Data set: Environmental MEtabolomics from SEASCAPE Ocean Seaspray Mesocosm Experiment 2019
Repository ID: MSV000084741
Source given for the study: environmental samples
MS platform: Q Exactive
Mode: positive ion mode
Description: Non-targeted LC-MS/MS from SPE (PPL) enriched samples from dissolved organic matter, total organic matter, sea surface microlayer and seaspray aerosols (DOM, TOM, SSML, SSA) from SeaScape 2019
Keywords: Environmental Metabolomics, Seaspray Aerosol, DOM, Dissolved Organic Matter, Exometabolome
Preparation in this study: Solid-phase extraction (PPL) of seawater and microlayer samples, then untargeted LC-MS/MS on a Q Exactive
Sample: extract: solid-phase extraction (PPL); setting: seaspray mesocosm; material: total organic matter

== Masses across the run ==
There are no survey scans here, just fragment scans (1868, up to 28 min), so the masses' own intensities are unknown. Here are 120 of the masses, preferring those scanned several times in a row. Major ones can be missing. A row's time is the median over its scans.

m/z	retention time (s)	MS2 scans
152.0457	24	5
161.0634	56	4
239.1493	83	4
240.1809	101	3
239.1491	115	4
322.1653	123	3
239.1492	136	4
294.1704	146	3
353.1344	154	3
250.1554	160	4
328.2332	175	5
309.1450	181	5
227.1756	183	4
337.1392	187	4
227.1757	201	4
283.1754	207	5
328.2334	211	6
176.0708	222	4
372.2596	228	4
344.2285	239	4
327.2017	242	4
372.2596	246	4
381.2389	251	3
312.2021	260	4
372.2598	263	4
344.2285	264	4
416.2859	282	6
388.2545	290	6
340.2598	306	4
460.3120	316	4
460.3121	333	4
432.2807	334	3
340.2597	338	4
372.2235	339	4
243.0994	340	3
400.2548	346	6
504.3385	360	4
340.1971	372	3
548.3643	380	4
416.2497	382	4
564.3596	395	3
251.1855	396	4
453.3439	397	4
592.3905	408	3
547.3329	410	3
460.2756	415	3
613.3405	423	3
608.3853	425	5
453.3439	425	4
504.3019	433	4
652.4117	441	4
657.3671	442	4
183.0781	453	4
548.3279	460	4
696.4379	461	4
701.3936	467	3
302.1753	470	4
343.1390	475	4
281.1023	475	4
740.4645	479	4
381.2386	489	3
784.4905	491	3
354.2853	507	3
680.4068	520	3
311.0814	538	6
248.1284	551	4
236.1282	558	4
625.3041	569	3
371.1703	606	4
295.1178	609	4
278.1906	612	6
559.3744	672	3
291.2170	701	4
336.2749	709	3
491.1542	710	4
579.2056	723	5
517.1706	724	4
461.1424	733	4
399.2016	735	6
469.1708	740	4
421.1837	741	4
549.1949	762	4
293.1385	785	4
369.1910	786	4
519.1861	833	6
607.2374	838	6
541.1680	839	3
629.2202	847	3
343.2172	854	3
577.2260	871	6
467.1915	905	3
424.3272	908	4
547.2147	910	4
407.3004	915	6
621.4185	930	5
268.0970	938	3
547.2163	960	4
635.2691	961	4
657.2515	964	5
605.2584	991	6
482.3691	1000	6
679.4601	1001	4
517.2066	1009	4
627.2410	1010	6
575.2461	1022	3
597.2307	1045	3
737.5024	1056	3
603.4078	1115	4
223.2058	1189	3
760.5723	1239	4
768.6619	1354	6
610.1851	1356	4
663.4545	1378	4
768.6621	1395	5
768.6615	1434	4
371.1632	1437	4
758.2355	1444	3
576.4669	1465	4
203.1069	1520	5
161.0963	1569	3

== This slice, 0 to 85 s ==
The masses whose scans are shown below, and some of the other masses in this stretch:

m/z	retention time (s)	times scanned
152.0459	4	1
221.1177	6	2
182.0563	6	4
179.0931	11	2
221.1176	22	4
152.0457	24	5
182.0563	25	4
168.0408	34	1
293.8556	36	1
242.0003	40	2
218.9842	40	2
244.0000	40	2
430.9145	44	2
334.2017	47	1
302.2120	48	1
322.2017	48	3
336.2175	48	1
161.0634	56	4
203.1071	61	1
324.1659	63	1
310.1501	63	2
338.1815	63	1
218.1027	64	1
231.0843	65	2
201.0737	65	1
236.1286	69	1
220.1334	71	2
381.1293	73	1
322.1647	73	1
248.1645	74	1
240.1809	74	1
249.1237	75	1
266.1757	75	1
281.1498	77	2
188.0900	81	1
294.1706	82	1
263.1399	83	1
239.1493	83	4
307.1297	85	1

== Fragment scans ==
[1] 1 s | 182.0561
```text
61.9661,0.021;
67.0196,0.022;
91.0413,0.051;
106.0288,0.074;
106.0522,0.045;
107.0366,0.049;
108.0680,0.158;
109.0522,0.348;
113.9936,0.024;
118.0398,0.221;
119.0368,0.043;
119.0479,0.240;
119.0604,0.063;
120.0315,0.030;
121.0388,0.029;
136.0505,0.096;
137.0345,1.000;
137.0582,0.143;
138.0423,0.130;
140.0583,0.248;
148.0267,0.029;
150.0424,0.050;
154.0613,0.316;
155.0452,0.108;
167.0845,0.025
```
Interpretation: Likely formula C7H7N3O3 ([M+H]+, ion C7H8N3O3+). (p = 0.97). Likely class: Benzene and substituted derivatives.
Chance of each structure for C7H7N3O3 [M+H]+:
N-(4-nitroanilino)formamide, O=CNNc1ccc([N+](=O)[O-])cc1 0.05
N-(2-nitroanilino)formamide, O=CNNc1ccccc1[N+](=O)[O-] 0.05
something else 0.90
Annotated peaks:
155.0452 C6H7N2O3+ (loss of HCN)
154.0613 C6H8N3O2+ (loss of CO)
140.0583 C6H8N2O2+•
138.0423 C6H6N2O2+•
137.0582 C6H7N3O+•
137.0345 C6H5N2O2+ (loss of CH3NO)
136.0505 C6H6N3O+ (loss of CH2O2)
119.0479 C6H5N3+•
118.0398 C6H4N3+ (loss of CH2O2 + H2O)
109.0522 C6H7NO+•
108.0680 C6H8N2+•
106.0288 C6H4NO+ (loss of CH4N2O2)

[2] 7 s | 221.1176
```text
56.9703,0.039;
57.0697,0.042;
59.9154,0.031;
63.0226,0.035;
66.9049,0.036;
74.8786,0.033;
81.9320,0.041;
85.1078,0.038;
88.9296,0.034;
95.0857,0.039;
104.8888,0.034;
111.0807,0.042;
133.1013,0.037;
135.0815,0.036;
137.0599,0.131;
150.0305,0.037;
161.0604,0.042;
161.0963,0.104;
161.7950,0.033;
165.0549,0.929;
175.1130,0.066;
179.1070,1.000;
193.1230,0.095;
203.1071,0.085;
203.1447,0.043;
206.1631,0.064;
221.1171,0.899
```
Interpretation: Composition C13H17O3+; not identified further. (p = 1.00).
Annotated peaks:
221.1171 precursor
203.1071 C13H15O2+ (loss of H2O)
193.1230 C12H17O2+ (loss of CO)
179.1070 C11H15O2+ (loss of C2H2O)
165.0549 C9H9O3+ (loss of C4H8)
161.0963 C11H13O+ (loss of C2H4O2)
161.0604 C10H9O2+ (loss of C3H8O)
137.0599 C8H9O2+ (loss of C5H8O)
111.0807 C7H11O+
57.0697 C4H9+

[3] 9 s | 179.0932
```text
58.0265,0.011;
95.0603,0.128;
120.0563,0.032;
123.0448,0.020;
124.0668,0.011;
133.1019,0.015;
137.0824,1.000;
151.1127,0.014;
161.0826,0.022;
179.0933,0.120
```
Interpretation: Likely formula C8H10N4O ([M+H]+, ion C8H11N4O+). (p = 0.90).
Annotated peaks:
179.0933 precursor
137.0824 C6H9N4+ (loss of C2H2O)
95.0603 C5H7N2+ (loss of C3H4N2O)

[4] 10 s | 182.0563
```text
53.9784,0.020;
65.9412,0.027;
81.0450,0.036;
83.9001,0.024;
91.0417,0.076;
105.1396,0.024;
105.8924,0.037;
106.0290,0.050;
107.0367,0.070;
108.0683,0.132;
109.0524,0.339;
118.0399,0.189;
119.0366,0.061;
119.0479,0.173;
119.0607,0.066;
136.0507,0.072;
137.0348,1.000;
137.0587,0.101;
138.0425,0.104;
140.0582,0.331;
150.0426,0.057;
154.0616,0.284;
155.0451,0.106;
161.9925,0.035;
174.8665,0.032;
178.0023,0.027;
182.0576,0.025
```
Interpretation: Likely formula C7H7N3O3 ([M+H]+, ion C7H8N3O3+). (p = 0.97). Likely class: Benzene and substituted derivatives.
Chance of each structure for C7H7N3O3 [M+H]+:
N-(4-nitroanilino)formamide, O=CNNc1ccc([N+](=O)[O-])cc1 0.05
N-(2-nitroanilino)formamide, O=CNNc1ccccc1[N+](=O)[O-] 0.05
something else 0.90
Annotated peaks:
182.0576 precursor
155.0451 C6H7N2O3+ (loss of HCN)
154.0616 C6H8N3O2+ (loss of CO)
140.0582 C6H8N2O2+•
138.0425 C6H6N2O2+•
137.0587 C6H7N3O+•
137.0348 C6H5N2O2+ (loss of CH3NO)
136.0507 C6H6N3O+ (loss of CH2O2)
119.0479 C6H5N3+•
118.0399 C6H4N3+ (loss of CH2O2 + H2O)
109.0524 C6H7NO+•
108.0683 C6H8N2+•
106.0290 C6H4NO+ (loss of CH4N2O2)

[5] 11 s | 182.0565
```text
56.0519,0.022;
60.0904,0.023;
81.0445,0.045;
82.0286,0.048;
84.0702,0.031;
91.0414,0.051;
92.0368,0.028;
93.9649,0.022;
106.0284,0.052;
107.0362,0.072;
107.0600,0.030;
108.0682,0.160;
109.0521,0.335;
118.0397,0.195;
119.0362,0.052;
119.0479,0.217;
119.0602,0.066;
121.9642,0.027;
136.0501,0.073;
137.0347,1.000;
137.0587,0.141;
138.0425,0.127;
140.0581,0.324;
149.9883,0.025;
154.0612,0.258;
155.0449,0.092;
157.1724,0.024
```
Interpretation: Likely formula C7H7N3O3 ([M+H]+, ion C7H8N3O3+). (p = 0.97). Likely class: Benzene and substituted derivatives.
Chance of each structure for C7H7N3O3 [M+H]+:
N-(4-nitroanilino)formamide, O=CNNc1ccc([N+](=O)[O-])cc1 0.05
N-(2-nitroanilino)formamide, O=CNNc1ccccc1[N+](=O)[O-] 0.05
something else 0.90
Annotated peaks:
155.0449 C6H7N2O3+ (loss of HCN)
154.0612 C6H8N3O2+ (loss of CO)
140.0581 C6H8N2O2+•
138.0425 C6H6N2O2+•
137.0587 C6H7N3O+•
137.0347 C6H5N2O2+ (loss of CH3NO)
136.0501 C6H6N3O+ (loss of CH2O2)
119.0479 C6H5N3+•
118.0397 C6H4N3+ (loss of CH2O2 + H2O)
109.0521 C6H7NO+•
108.0682 C6H8N2+•
106.0284 C6H4NO+ (loss of CH4N2O2)
82.0286 C4H4NO+
81.0445 C4H5N2+

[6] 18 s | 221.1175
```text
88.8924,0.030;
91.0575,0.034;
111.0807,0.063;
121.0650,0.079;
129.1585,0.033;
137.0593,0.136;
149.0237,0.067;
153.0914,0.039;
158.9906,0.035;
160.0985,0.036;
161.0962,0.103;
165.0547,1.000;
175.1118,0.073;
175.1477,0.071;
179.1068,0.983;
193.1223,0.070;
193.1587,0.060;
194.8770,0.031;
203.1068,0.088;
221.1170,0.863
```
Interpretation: Composition C13H17O3+; not identified further. (p = 1.00).
Annotated peaks:
221.1170 precursor
203.1068 C13H15O2+ (loss of H2O)
193.1223 C12H17O2+ (loss of CO)
179.1068 C11H15O2+ (loss of C2H2O)
175.1118 C12H15O+ (loss of CH2O2)
165.0547 C9H9O3+ (loss of C4H8)
161.0962 C11H13O+ (loss of C2H4O2)
149.0237 C8H5O3+ (loss of C5H12)
137.0593 C8H9O2+ (loss of C5H8O)
121.0650 C8H9O+
111.0807 C7H11O+

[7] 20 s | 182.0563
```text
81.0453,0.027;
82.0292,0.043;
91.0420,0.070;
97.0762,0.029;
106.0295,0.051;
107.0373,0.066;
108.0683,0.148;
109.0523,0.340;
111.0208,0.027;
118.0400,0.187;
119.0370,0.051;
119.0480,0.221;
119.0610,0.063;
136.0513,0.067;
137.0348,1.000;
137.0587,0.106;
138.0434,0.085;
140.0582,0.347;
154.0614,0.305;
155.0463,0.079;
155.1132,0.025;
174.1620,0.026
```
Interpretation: Likely formula C7H7N3O3 ([M+H]+, ion C7H8N3O3+). (p = 0.97). Likely class: Benzene and substituted derivatives.
Chance of each structure for C7H7N3O3 [M+H]+:
N-(4-nitroanilino)formamide, O=CNNc1ccc([N+](=O)[O-])cc1 0.05
N-(2-nitroanilino)formamide, O=CNNc1ccccc1[N+](=O)[O-] 0.05
something else 0.90
Annotated peaks:
154.0614 C6H8N3O2+ (loss of CO)
140.0582 C6H8N2O2+•
137.0587 C6H7N3O+•
137.0348 C6H5N2O2+ (loss of CH3NO)
136.0513 C6H6N3O+ (loss of CH2O2)
119.0480 C6H5N3+•
118.0400 C6H4N3+ (loss of CH2O2 + H2O)
109.0523 C6H7NO+•
108.0683 C6H8N2+•
106.0295 C6H4NO+ (loss of CH4N2O2)
82.0292 C4H4NO+

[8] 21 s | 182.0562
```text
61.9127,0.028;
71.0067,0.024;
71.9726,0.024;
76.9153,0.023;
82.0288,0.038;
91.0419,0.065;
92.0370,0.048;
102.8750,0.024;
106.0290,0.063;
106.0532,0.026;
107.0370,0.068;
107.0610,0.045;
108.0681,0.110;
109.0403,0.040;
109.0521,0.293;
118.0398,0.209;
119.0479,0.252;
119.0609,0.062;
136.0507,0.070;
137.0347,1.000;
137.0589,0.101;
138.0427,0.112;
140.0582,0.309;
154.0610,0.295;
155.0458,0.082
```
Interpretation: Likely formula C7H7N3O3 ([M+H]+, ion C7H8N3O3+). (p = 0.97). Likely class: Benzene and substituted derivatives.
Chance of each structure for C7H7N3O3 [M+H]+:
N-(4-nitroanilino)formamide, O=CNNc1ccc([N+](=O)[O-])cc1 0.05
N-(2-nitroanilino)formamide, O=CNNc1ccccc1[N+](=O)[O-] 0.05
something else 0.90
Annotated peaks:
155.0458 C6H7N2O3+ (loss of HCN)
154.0610 C6H8N3O2+ (loss of CO)
140.0582 C6H8N2O2+•
138.0427 C6H6N2O2+•
137.0589 C6H7N3O+•
137.0347 C6H5N2O2+ (loss of CH3NO)
136.0507 C6H6N3O+ (loss of CH2O2)
119.0479 C6H5N3+•
118.0398 C6H4N3+ (loss of CH2O2 + H2O)
109.0521 C6H7NO+•
109.0403 C5H5N2O+ (loss of C2H3NO2)
108.0681 C6H8N2+•
107.0610 C6H7N2+ (loss of CHNO3)
106.0290 C6H4NO+ (loss of CH4N2O2)

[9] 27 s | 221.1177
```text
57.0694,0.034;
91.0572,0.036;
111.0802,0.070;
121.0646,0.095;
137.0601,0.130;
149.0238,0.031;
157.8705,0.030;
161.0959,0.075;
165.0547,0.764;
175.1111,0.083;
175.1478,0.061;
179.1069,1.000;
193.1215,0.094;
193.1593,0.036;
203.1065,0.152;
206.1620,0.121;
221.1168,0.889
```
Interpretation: Composition C13H17O3+; not identified further. (p = 1.00).
Annotated peaks:
221.1168 precursor
203.1065 C13H15O2+ (loss of H2O)
193.1215 C12H17O2+ (loss of CO)
179.1069 C11H15O2+ (loss of C2H2O)
175.1111 C12H15O+ (loss of CH2O2)
165.0547 C9H9O3+ (loss of C4H8)
161.0959 C11H13O+ (loss of C2H4O2)
137.0601 C8H9O2+ (loss of C5H8O)
121.0646 C8H9O+
111.0802 C7H11O+

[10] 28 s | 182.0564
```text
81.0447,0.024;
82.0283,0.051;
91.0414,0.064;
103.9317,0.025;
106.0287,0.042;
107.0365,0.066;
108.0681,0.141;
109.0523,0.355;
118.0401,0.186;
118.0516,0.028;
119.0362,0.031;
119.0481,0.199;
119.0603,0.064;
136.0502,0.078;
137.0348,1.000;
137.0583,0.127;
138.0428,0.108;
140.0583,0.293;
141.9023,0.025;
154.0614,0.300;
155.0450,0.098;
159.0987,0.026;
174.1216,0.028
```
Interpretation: Likely formula C7H7N3O3 ([M+H]+, ion C7H8N3O3+). (p = 0.97). Likely class: Benzene and substituted derivatives.
Chance of each structure for C7H7N3O3 [M+H]+:
N-(4-nitroanilino)formamide, O=CNNc1ccc([N+](=O)[O-])cc1 0.05
N-(2-nitroanilino)formamide, O=CNNc1ccccc1[N+](=O)[O-] 0.05
something else 0.90
Annotated peaks:
155.0450 C6H7N2O3+ (loss of HCN)
154.0614 C6H8N3O2+ (loss of CO)
140.0583 C6H8N2O2+•
138.0428 C6H6N2O2+•
137.0583 C6H7N3O+•
137.0348 C6H5N2O2+ (loss of CH3NO)
136.0502 C6H6N3O+ (loss of CH2O2)
119.0481 C6H5N3+•
118.0401 C6H4N3+ (loss of CH2O2 + H2O)
109.0523 C6H7NO+•
108.0681 C6H8N2+•
106.0287 C6H4NO+ (loss of CH4N2O2)
82.0283 C4H4NO+

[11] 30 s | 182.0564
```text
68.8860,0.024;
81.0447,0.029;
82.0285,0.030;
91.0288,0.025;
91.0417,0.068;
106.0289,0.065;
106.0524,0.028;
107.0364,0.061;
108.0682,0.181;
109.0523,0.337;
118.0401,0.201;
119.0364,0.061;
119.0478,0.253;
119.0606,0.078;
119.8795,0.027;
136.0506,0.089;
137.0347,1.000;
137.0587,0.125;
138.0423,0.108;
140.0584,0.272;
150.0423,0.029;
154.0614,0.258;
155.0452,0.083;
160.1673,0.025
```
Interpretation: Likely formula C7H7N3O3 ([M+H]+, ion C7H8N3O3+). (p = 0.97). Likely class: Benzene and substituted derivatives.
Chance of each structure for C7H7N3O3 [M+H]+:
N-(4-nitroanilino)formamide, O=CNNc1ccc([N+](=O)[O-])cc1 0.05
N-(2-nitroanilino)formamide, O=CNNc1ccccc1[N+](=O)[O-] 0.05
something else 0.90
Annotated peaks:
155.0452 C6H7N2O3+ (loss of HCN)
154.0614 C6H8N3O2+ (loss of CO)
140.0584 C6H8N2O2+•
138.0423 C6H6N2O2+•
137.0587 C6H7N3O+•
137.0347 C6H5N2O2+ (loss of CH3NO)
136.0506 C6H6N3O+ (loss of CH2O2)
119.0478 C6H5N3+•
118.0401 C6H4N3+ (loss of CH2O2 + H2O)
109.0523 C6H7NO+•
108.0682 C6H8N2+•
106.0289 C6H4NO+ (loss of CH4N2O2)

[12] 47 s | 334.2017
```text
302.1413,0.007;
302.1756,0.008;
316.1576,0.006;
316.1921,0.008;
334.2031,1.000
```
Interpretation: Likely formula C19H27NO4 ([M+H]+, ion C19H28NO4+).

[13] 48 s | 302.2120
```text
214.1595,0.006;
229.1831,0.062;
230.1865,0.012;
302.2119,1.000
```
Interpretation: Best ion formula, uncertain: C19H28NO2+. (p = 0.62).
Annotated peaks:
302.2119 precursor
229.1831 C16H23N+•
214.1595 C15H20N+ (loss of C4H8O2)

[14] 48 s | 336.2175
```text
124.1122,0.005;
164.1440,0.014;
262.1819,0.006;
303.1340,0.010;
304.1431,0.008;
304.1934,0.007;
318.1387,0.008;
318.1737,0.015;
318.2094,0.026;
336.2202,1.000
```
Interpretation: Small ions: 164.1440 C11H18N+, 124.1122 C8H14N+. No formula scored well. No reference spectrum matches.

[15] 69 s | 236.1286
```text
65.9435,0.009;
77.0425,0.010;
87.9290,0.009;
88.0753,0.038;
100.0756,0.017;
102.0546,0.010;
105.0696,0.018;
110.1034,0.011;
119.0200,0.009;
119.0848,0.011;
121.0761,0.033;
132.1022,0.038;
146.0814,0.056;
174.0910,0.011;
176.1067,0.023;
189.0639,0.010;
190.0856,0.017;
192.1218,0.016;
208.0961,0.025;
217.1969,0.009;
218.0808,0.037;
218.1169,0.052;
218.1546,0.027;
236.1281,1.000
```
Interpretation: Best ion formula, uncertain: C13H18NO3+. (p = 0.88).
Annotated peaks:
236.1281 precursor
218.1169 C13H16NO2+ (loss of H2O)
208.0961 C11H14NO3+ (loss of C2H4)
190.0856 C11H12NO2+ (loss of C2H6O)
176.1067 C11H14NO+ (loss of C2H4O2)
174.0910 C11H12NO+ (loss of C2H6O2)
146.0814 C6H12NO3+ (loss of C7H6)
132.1022 C6H14NO2+
119.0848 C9H11+
105.0696 C8H9+
102.0546 C4H8NO2+
100.0756 C5H10NO+
88.0753 C4H10NO+

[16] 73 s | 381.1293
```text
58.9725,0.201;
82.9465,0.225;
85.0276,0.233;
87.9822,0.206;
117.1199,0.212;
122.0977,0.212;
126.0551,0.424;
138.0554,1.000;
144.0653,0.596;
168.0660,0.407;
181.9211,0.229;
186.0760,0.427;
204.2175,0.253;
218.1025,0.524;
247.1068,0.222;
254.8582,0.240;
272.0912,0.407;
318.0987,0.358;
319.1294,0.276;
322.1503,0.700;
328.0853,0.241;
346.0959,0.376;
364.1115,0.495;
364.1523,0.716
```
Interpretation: Small ions: 168.0660 C8H10NO3+, 144.0653 C6H10NO3+, 138.0554 C7H8NO2+, 126.0551 C6H8NO2+. No formula scored well. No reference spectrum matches.

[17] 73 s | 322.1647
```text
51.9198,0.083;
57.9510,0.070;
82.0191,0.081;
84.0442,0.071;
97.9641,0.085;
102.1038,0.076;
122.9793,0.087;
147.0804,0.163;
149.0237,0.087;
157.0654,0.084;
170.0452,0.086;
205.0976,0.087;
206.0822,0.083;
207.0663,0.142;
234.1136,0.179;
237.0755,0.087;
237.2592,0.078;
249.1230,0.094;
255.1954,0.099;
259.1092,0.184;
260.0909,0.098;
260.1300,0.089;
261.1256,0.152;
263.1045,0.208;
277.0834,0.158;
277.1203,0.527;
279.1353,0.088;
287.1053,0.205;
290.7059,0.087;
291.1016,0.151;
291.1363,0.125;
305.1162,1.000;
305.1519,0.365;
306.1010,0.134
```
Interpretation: Best ion formula, uncertain: C17H24NO5+. This spectrum alone may not be enough to confirm it. Much of the strong signal is not assigned to this ion.

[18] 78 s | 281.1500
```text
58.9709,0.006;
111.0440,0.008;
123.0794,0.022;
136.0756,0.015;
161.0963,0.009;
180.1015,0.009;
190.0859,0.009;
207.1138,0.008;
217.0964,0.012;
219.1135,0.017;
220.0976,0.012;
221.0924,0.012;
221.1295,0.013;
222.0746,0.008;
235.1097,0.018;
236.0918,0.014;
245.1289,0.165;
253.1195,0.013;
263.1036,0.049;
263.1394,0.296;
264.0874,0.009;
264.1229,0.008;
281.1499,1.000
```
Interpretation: Composition C14H21N2O4+; not identified further. (p = 0.99).
Chance of each structure for C14H20N2O4 [M+H]+:
NCCCC(NC(Cc1ccccc1)C(=O)O)C(=O)O 0.16
2,5-bis(propylamino)terephthalic acid, CCCNc1cc(C(=O)O)c(NCCC)cc1C(=O)O 0.09
something else 0.75
Annotated peaks:
281.1499 precursor
263.1394 C14H19N2O3+ (loss of H2O)
245.1289 C14H17N2O2+ (loss of 2 H2O)
236.0918 C12H14NO4+ (loss of C2H7N)
221.1295 C12H17N2O2+ (loss of C2H4O2)
221.0924 C11H13N2O3+ (loss of C3H8O)
219.1135 C12H15N2O2+ (loss of C2H6O2)
217.0964 C12H13N2O2+
136.0756 C8H10NO+

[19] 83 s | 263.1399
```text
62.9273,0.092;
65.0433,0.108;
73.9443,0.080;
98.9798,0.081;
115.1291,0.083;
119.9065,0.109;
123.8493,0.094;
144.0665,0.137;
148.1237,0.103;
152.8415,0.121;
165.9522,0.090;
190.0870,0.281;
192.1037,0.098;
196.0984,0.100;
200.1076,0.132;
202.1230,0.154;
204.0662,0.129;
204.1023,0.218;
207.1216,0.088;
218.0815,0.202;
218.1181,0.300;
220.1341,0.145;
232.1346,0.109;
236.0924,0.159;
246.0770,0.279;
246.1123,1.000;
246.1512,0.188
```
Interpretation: Best ion formula, uncertain: C14H19N2O3+. A better scan would help confirm this. (p = 0.78).
Annotated peaks:
246.1123 C14H16NO3+ (loss of NH3)
220.1341 C13H18NO2+ (loss of HNCO)
218.1181 C13H16NO2+ (loss of CH3NO)
218.0815 C12H12NO3+ (loss of C2H7N)
204.1023 C12H14NO2+ (loss of C2H5NO)
204.0662 C11H10NO3+ (loss of C3H9N)
202.1230 C13H16NO+ (loss of CH3NO2)
200.1076 C13H14NO+ (loss of CH5NO2)
190.0870 C11H12NO2+ (loss of C3H7NO)
144.0665 C6H10NO3+

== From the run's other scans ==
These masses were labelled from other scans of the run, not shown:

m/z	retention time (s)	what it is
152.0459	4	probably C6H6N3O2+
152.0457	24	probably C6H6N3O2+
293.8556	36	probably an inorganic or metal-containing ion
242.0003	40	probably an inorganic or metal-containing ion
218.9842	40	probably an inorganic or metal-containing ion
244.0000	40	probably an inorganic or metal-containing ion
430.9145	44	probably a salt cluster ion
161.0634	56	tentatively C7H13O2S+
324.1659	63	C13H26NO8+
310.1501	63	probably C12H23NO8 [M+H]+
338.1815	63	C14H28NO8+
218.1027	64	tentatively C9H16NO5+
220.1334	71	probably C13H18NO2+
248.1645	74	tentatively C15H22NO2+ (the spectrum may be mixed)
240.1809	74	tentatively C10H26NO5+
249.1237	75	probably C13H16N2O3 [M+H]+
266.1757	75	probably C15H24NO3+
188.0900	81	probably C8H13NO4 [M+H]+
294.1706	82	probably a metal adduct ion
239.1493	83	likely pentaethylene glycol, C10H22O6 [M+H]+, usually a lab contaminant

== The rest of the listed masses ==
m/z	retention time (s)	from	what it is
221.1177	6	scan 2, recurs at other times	C13H17O3+ (perhaps background, or a peak's tail)
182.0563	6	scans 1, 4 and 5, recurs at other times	probably C7H7N3O3 [M+H]+ (perhaps background, or a peak's tail)
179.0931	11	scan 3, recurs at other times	probably C8H10N4O [M+H]+ (perhaps background, or a peak's tail)
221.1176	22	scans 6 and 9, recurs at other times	C13H17O3+ (perhaps background, or a peak's tail)
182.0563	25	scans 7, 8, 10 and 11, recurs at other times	probably C7H7N3O3 [M+H]+ (perhaps background, or a peak's tail)
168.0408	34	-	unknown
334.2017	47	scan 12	probably C19H27NO4 [M+H]+
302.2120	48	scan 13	tentatively C19H28NO2+
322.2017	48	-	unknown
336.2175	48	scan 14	unknown
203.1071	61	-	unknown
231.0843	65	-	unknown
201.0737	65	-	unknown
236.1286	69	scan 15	tentatively C13H18NO3+
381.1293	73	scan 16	unknown
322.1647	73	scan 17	tentatively C17H24NO5+ (the spectrum may be mixed)
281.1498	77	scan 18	C14H21N2O4+
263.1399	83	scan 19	tentatively C14H19N2O3+
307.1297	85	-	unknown